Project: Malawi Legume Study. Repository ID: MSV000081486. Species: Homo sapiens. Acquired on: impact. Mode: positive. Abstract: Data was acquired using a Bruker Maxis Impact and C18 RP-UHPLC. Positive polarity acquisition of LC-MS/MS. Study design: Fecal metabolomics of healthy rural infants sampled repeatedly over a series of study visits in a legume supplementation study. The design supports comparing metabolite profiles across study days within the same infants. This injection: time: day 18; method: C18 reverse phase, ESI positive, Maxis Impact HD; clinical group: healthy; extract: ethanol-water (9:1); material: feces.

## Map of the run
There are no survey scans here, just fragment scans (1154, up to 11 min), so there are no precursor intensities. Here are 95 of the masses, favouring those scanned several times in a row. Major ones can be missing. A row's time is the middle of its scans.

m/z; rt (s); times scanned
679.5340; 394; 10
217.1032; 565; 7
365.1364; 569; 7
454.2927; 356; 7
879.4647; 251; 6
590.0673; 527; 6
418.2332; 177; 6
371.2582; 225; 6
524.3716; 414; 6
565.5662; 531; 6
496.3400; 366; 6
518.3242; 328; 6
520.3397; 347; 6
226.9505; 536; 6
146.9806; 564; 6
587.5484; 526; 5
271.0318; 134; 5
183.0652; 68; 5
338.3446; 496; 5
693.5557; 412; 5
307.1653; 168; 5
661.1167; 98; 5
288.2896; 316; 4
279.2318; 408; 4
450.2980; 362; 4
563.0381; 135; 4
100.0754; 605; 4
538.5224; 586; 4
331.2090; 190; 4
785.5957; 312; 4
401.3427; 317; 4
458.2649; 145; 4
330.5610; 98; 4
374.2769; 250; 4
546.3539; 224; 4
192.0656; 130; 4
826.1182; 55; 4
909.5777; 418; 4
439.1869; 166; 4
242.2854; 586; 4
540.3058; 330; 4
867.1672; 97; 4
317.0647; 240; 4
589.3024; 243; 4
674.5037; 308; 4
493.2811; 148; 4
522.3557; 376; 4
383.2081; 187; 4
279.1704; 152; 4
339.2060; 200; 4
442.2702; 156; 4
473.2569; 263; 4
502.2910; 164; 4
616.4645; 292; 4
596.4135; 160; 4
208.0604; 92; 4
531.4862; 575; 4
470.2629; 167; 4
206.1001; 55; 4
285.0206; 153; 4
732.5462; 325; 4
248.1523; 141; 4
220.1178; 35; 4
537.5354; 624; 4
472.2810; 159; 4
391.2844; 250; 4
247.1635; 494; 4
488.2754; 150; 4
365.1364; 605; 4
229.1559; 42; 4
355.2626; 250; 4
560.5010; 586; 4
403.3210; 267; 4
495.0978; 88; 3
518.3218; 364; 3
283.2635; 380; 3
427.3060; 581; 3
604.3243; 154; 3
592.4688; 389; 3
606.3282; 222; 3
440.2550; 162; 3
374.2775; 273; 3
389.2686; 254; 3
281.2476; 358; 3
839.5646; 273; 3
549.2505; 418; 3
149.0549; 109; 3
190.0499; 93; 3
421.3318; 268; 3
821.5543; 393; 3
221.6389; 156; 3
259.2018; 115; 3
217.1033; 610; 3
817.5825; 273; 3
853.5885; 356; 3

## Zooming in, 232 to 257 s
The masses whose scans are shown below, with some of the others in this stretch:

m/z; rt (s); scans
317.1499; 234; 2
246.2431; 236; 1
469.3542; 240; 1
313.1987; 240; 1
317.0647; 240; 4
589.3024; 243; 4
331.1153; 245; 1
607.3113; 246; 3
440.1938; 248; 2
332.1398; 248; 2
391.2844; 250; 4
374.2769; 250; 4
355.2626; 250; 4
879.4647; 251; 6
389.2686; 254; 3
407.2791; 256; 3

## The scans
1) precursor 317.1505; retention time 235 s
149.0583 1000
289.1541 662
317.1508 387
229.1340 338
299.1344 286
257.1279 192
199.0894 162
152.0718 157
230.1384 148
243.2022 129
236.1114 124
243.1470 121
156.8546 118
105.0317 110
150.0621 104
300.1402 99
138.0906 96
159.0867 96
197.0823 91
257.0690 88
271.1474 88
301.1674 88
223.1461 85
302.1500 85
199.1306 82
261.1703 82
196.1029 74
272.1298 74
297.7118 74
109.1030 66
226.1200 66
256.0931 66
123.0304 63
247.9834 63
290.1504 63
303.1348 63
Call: C17H21N2O4+; most likely C17H20N2O4 as [M+H]+. No structure assigned.

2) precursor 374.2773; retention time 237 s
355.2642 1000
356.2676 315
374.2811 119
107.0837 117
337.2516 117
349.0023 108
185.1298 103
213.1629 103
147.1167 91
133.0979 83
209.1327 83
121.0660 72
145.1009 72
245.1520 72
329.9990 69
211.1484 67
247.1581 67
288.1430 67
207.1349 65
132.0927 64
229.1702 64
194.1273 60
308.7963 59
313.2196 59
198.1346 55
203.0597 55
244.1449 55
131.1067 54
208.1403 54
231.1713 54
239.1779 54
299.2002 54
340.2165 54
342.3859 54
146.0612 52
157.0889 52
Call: Small ions: 147.1167 C11H15+, 145.1009 C11H13+, 121.0660 C8H9O+.

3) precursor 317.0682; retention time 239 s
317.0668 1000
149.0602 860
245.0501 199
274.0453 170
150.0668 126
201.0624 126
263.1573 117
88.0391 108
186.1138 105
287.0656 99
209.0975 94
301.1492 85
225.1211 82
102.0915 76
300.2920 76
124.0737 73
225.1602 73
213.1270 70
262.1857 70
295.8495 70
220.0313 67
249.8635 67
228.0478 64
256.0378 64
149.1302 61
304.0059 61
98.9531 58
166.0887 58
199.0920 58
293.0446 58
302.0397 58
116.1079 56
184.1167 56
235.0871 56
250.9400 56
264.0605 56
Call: Tentative composition C16H13O7+. A better scan would help confirm this.
Annotated peaks:
317.0668 = C16H13O7+ (precursor)
149.0602 = C9H9O2+ loss of C7H4O5

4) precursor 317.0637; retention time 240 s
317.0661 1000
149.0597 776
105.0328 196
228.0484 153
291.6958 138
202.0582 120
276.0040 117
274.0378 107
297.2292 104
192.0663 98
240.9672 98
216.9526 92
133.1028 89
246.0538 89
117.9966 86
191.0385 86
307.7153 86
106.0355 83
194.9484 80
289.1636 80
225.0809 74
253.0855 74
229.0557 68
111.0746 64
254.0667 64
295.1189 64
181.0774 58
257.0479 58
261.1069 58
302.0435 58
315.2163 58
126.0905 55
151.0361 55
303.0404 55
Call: Tentative composition C14H14NaO7+.

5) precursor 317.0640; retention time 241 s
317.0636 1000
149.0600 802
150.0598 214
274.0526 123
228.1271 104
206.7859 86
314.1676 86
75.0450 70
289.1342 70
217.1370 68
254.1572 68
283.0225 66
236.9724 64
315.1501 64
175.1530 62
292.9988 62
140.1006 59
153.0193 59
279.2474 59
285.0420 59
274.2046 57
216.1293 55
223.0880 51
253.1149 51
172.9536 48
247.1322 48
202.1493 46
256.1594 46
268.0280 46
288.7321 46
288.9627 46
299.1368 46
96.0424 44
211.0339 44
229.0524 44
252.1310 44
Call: Tentative composition C16H13O7+. A better scan would help confirm this.
Annotated peaks:
317.0636 = C16H13O7+ (precursor)
153.0193 = C7H5O4+ loss of C9H8O3
149.0600 = C9H9O2+ loss of C7H4O5

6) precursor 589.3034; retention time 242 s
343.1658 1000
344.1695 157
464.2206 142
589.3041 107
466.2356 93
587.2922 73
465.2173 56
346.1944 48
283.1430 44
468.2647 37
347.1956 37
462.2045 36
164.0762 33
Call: C33H41N4O6+; most likely C33H40N4O6 as [M+H]+. No structure assigned. Class: Tetrapyrroles and derivatives.
Annotated peaks:
589.3041 = C33H41N4O6+ (precursor)
346.1944 = C22H24N3O+
343.1658 = C19H23N2O4+
283.1430 = C17H19N2O2+
Possible structures for C33H40N4O6 [M+H]+ (probability):
C=CC1=C(C)C(CC2=NC(=Cc3[nH]c(CC4NC(=O)C(C)=C4CC)c(C)c3CCC(=O)O)C(CCC(=O)O)=C2C)NC1=O (0.48)
C=CC1=C(C)C(=O)NC1CC1=NC(=Cc2[nH]c(CC3NC(=O)C(CC)=C3C)c(C)c2CCC(=O)O)C(CCC(=O)O)=C1C (0.05)
something else (0.47)

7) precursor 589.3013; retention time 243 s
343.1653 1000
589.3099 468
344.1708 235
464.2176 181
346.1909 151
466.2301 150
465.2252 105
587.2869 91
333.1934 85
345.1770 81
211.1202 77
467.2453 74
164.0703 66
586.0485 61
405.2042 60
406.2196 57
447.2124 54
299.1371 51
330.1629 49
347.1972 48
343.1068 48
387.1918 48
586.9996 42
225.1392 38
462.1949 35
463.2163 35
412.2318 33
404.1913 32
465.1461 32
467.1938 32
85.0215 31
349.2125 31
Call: C33H41N4O6+; most likely C33H40N4O6 as [M+H]+. No structure assigned.
Annotated peaks:
466.2301 = C26H32N3O5+ loss of C7H9NO
465.2252 = C28H33O6+ loss of C5H8N4
464.2176 = C26H30N3O5+ loss of C7H11NO
387.1918 = C21H27N2O5+
346.1909 = C22H24N3O+
343.1653 = C19H23N2O4+
343.1068 = C21H15N2O3+
333.1934 = C17H25N4O3+
330.1629 = C21H20N3O+
211.1202 = C9H15N4O2+
164.0703 = C9H10NO2+
Possible structures for C33H40N4O6 [M+H]+ (probability):
C=CC1=C(C)C(CC2=NC(=Cc3[nH]c(CC4NC(=O)C(C)=C4CC)c(C)c3CCC(=O)O)C(CCC(=O)O)=C2C)NC1=O (0.43)
C=CC1=C(C)C(=O)NC1CC1=NC(=Cc2[nH]c(CC3NC(=O)C(CC)=C3C)c(C)c2CCC(=O)O)C(CCC(=O)O)=C1C (0.06)
something else (0.51)

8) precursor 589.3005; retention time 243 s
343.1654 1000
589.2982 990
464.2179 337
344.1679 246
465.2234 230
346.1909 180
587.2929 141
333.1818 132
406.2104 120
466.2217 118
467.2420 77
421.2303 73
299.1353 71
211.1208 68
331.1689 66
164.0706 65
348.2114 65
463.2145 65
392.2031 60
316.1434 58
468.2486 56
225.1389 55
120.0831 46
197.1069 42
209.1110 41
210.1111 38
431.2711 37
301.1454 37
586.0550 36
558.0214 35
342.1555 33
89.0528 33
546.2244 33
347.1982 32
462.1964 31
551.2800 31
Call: C33H41N4O6+; most likely C33H40N4O6 as [M+H]+. No structure assigned. Class: Tetrapyrroles and derivatives.
Annotated peaks:
589.2982 = C33H41N4O6+ (precursor)
468.2486 = C26H34N3O5+ loss of C7H7NO
466.2217 = C27H32NO6+ loss of C6H9N3
464.2179 = C26H30N3O5+ loss of C7H11NO
392.2031 = C28H26NO+ loss of C5H15N3O5
348.2114 = C15H30N3O6+
346.1909 = C22H24N3O+
343.1654 = C19H23N2O4+
333.1818 = C18H25N2O4+
331.1689 = C23H23O2+
316.1434 = C20H18N3O+
299.1353 = C12H19N4O5+
225.1389 = C15H17N2+
197.1069 = C13H13N2+
164.0706 = C9H10NO2+
Possible structures for C33H40N4O6 [M+H]+ (probability):
C=CC1=C(C)C(CC2=NC(=Cc3[nH]c(CC4NC(=O)C(C)=C4CC)c(C)c3CCC(=O)O)C(CCC(=O)O)=C2C)NC1=O (0.41)
C=CC1=C(C)C(=O)NC1CC1=NC(=Cc2[nH]c(CC3NC(=O)C(CC)=C3C)c(C)c2CCC(=O)O)C(CCC(=O)O)=C1C (0.05)
something else (0.54)

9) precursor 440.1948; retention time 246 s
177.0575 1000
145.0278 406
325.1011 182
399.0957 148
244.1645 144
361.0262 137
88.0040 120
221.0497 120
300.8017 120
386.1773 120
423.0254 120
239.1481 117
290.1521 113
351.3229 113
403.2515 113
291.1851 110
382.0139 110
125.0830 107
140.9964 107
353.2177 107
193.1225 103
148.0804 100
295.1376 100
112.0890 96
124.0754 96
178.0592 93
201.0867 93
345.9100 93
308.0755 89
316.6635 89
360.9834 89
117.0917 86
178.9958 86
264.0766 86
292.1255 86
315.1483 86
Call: Tentative composition C21H30NO9+. A better scan would help confirm this.
Annotated peaks:
308.0755 = C14H14NO7+ loss of C7H16O2
295.1376 = C12H23O8+ loss of C9H7NO
239.1481 = C10H23O6+
193.1225 = C12H17O2+
145.0278 = C9H5O2+
117.0917 = C6H13O2+

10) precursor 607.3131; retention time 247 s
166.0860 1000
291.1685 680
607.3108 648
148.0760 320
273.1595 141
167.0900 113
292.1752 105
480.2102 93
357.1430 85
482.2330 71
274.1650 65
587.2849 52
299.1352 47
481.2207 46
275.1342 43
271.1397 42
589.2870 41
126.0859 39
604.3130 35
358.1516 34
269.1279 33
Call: C33H43N4O7+; most likely C33H42N4O7 as [M+H]+. No structure assigned. Class: Tetrapyrroles and derivatives.
Annotated peaks:
607.3108 = C33H43N4O7+ (precursor)
482.2330 = C31H32NO4+
481.2207 = C28H33O7+ loss of C5H10N4
480.2102 = C26H30N3O6+ loss of C7H13NO
299.1352 = C12H19N4O5+
292.1752 = C13H26NO6+
275.1342 = C10H19N4O5+
273.1595 = C16H21N2O2+
271.1397 = C11H19N4O4+
166.0860 = C9H12NO2+
148.0760 = C9H10NO+

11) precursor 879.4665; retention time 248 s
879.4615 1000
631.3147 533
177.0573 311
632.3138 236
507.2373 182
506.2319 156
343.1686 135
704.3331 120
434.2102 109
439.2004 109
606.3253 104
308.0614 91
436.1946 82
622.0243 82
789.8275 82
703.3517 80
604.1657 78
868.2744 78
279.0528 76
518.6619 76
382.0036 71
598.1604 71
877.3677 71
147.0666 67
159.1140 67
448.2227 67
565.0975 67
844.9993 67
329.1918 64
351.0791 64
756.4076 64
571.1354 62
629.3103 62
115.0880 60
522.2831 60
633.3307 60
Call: The ion is C42H71O19+. A better scan would help confirm this.

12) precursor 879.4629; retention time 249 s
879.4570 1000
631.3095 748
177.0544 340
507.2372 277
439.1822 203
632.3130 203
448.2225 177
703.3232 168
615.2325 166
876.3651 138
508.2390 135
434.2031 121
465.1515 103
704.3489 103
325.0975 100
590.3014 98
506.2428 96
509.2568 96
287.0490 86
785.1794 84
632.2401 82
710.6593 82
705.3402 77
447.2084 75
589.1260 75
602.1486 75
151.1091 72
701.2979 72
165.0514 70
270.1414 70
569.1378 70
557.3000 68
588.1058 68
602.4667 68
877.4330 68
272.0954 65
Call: Tentative composition C42H71O19+. A better scan would help confirm this.

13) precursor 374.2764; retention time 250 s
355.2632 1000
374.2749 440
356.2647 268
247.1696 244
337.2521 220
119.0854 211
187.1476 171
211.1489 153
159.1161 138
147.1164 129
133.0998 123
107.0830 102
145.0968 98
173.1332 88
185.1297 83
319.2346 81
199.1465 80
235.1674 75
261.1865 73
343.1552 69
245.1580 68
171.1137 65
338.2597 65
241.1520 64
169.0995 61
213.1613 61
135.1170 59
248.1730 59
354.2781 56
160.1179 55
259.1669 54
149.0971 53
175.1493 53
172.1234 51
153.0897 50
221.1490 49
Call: Small ions: 173.1332 C13H17+, 149.0971 C10H13O+, 145.0968 C6H13N2O2+, 135.1170 C10H15+, 119.0854 C9H11+.

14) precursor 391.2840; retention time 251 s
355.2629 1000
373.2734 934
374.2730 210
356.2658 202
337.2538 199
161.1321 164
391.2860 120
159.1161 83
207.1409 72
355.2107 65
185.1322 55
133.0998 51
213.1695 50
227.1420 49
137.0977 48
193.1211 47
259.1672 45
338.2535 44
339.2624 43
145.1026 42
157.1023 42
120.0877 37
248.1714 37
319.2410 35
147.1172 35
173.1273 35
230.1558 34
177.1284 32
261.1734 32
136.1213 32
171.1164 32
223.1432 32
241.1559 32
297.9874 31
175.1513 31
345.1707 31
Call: The ion is C24H39O4+. Class: Steroids and steroid derivatives.
Annotated peaks:
391.2860 = C24H39O4+ (precursor)
373.2734 = C24H37O3+ loss of H2O
355.2629 = C24H35O2+ loss of 2 H2O
337.2538 = C24H33O+ loss of 3 H2O
193.1211 = C12H17O2+ loss of C12H22O2
185.1322 = C14H17+
161.1321 = C12H17+
159.1161 = C12H15+
157.1023 = C12H13+
145.1026 = C11H13+
Possible structures (probability):
3beta-Hydroxy-11-oxo-5beta-cholan-24-oic Acid, CC(CCC(=O)O)C1CCC2C3CCC4CC(O)CCC4(C)C3C(=O)CC12C as [M+H]+ (0.06)
cholic acid, CC(CCC(=O)O)C1CCC2C3C(O)CC4CC(O)CCC4(C)C3CC(O)C12C as [M+H-H2O]+ (0.04)
3a,7k-chenodeoxy-cholic-acid, CC(CCC(=O)O)C1CCC2C3C(=O)CC4CC(O)CCC4(C)C3CCC12C as [M+H]+ (0.04)
something else (0.86)

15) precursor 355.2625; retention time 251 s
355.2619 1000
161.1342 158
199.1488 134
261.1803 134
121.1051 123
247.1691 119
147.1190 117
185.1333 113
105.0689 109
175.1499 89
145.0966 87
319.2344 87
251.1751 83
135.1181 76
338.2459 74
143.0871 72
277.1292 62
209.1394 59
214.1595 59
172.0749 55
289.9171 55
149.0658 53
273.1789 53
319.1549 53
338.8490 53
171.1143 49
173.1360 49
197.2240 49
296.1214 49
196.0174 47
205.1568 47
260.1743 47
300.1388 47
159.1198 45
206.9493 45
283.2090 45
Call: Tentative composition C24H35O2+.

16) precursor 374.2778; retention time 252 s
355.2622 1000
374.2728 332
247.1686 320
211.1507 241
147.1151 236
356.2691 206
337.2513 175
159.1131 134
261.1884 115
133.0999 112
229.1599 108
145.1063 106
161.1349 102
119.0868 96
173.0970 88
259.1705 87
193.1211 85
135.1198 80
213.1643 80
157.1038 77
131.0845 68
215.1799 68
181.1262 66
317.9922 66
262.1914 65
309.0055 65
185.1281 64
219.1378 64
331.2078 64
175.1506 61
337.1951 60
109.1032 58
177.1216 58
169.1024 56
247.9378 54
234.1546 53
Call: Ranked ion formulas (unconfirmed): C22H36N3O2+ 0.12. Precursor loses H2O to 356.2691. Small ions: 169.1024 C13H13+, 119.0868 C9H11+.

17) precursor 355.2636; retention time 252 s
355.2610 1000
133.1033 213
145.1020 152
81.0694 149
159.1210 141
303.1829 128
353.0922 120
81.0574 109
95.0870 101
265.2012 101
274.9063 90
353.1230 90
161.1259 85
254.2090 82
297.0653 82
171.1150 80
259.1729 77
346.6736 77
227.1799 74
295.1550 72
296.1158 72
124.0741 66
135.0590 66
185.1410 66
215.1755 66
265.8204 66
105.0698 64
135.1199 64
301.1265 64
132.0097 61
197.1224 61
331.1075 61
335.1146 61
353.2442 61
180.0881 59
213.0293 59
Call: Tentative composition C24H35O2+.

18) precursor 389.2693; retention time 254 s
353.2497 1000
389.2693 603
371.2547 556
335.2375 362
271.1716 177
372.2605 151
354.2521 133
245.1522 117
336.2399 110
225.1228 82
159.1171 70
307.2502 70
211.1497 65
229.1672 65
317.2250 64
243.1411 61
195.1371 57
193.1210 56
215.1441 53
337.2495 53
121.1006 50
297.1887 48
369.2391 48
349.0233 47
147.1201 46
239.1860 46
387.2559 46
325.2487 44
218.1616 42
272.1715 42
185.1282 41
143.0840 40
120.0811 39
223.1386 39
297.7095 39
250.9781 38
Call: Tentatively 7-Ketodeoxycholic acid, CC(CCC(=O)O)C1CCC2C3C(=O)CC4CC(O)CCC4(C)C3CC(O)C12C (C24H38O5, [M+H-H2O]+). Class: Steroids and steroid derivatives.
Annotated peaks:
389.2693 = C24H37O4+ (precursor)
353.2497 = C24H33O2+ loss of 2 H2O
335.2375 = C24H31O+ loss of 3 H2O
317.2250 = C24H29+
271.1716 = C18H23O2+ loss of C6H14O2
245.1522 = C16H21O2+ loss of C8H16O2
215.1441 = C15H19O+ loss of C9H18O3
211.1497 = C16H19+ loss of C8H18O4
195.1371 = C12H19O2+ loss of C12H18O2
193.1210 = C12H17O2+ loss of C12H20O2
159.1171 = C12H15+
121.1006 = C9H13+
Possible structures (probability):
7-Ketodeoxycholic acid, CC(CCC(=O)O)C1CCC2C3C(=O)CC4CC(O)CCC4(C)C3CC(O)C12C as [M+H-H2O]+ (0.68)
CC(CCC(=O)O)C1CCC2C3=CCC4CC(O)CCC4(C)C3=CC(O)C21C as [M+H]+ (0.04)
something else (0.28)

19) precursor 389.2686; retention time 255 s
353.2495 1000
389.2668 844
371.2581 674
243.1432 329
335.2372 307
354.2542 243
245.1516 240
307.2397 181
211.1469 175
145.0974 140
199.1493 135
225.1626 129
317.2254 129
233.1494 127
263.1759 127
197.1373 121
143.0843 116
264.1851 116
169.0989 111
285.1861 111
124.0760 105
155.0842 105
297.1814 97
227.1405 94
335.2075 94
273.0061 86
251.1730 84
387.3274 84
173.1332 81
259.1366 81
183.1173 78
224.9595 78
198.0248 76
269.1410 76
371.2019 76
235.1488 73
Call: Tentatively 3-alpha-7-beta-12-keto, CC(CCC(=O)O)C1CCC2C3C(O)CC4CC(O)CCC4(C)C3CC(=O)C12C (C24H38O5, [M+H-H2O]+).
Annotated peaks:
389.2668 = C24H37O4+ (precursor)
371.2581 = C24H35O3+ loss of H2O
353.2495 = C24H33O2+ loss of 2 H2O
335.2372 = C24H31O+ loss of 3 H2O
317.2254 = C24H29+
307.2397 = C23H31+
285.1861 = C19H25O2+ loss of C5H12O2
225.1626 = C17H21+ loss of C7H16O4
211.1469 = C16H19+ loss of C8H18O4
199.1493 = C15H19+ loss of C9H18O4
183.1173 = C14H15+
173.1332 = C13H17+
143.0843 = C11H11+
Possible structures (probability):
3-alpha-7-beta-12-keto, CC(CCC(=O)O)C1CCC2C3C(O)CC4CC(O)CCC4(C)C3CC(=O)C12C as [M+H-H2O]+ (0.69)
3,12-Diketocholanic acid, CC(CCC(=O)O)C1CCC2C3CCC4CC(=O)CCC4(C)C3CC(=O)C12C as [M+H]+ (0.17)
something else (0.14)

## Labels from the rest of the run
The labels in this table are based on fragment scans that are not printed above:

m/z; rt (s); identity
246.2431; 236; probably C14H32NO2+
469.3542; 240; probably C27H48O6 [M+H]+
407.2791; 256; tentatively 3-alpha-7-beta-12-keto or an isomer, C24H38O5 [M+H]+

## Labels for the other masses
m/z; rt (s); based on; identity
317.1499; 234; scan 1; probably C17H20N2O4 [M+H]+
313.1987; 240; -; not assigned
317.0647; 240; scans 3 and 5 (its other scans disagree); tentatively C16H13O7+
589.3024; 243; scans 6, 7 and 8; probably C33H40N4O6 [M+H]+
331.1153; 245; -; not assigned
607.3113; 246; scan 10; probably C33H42N4O7 [M+H]+
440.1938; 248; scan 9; tentatively C21H30NO9+
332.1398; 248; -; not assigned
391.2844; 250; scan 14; C24H39O4+
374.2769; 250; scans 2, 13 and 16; not assigned
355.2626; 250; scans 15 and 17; tentatively C24H35O2+
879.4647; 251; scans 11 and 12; probably C42H71O19+
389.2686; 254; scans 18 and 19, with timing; tentatively 7-Ketodeoxycholic acid, C24H38O5 [M+H-H2O]+, though it may just be [M+H-H2O]+ of the molecule that gives 407.2791 (tentatively 3-alpha-7-beta-12-keto or an isomer)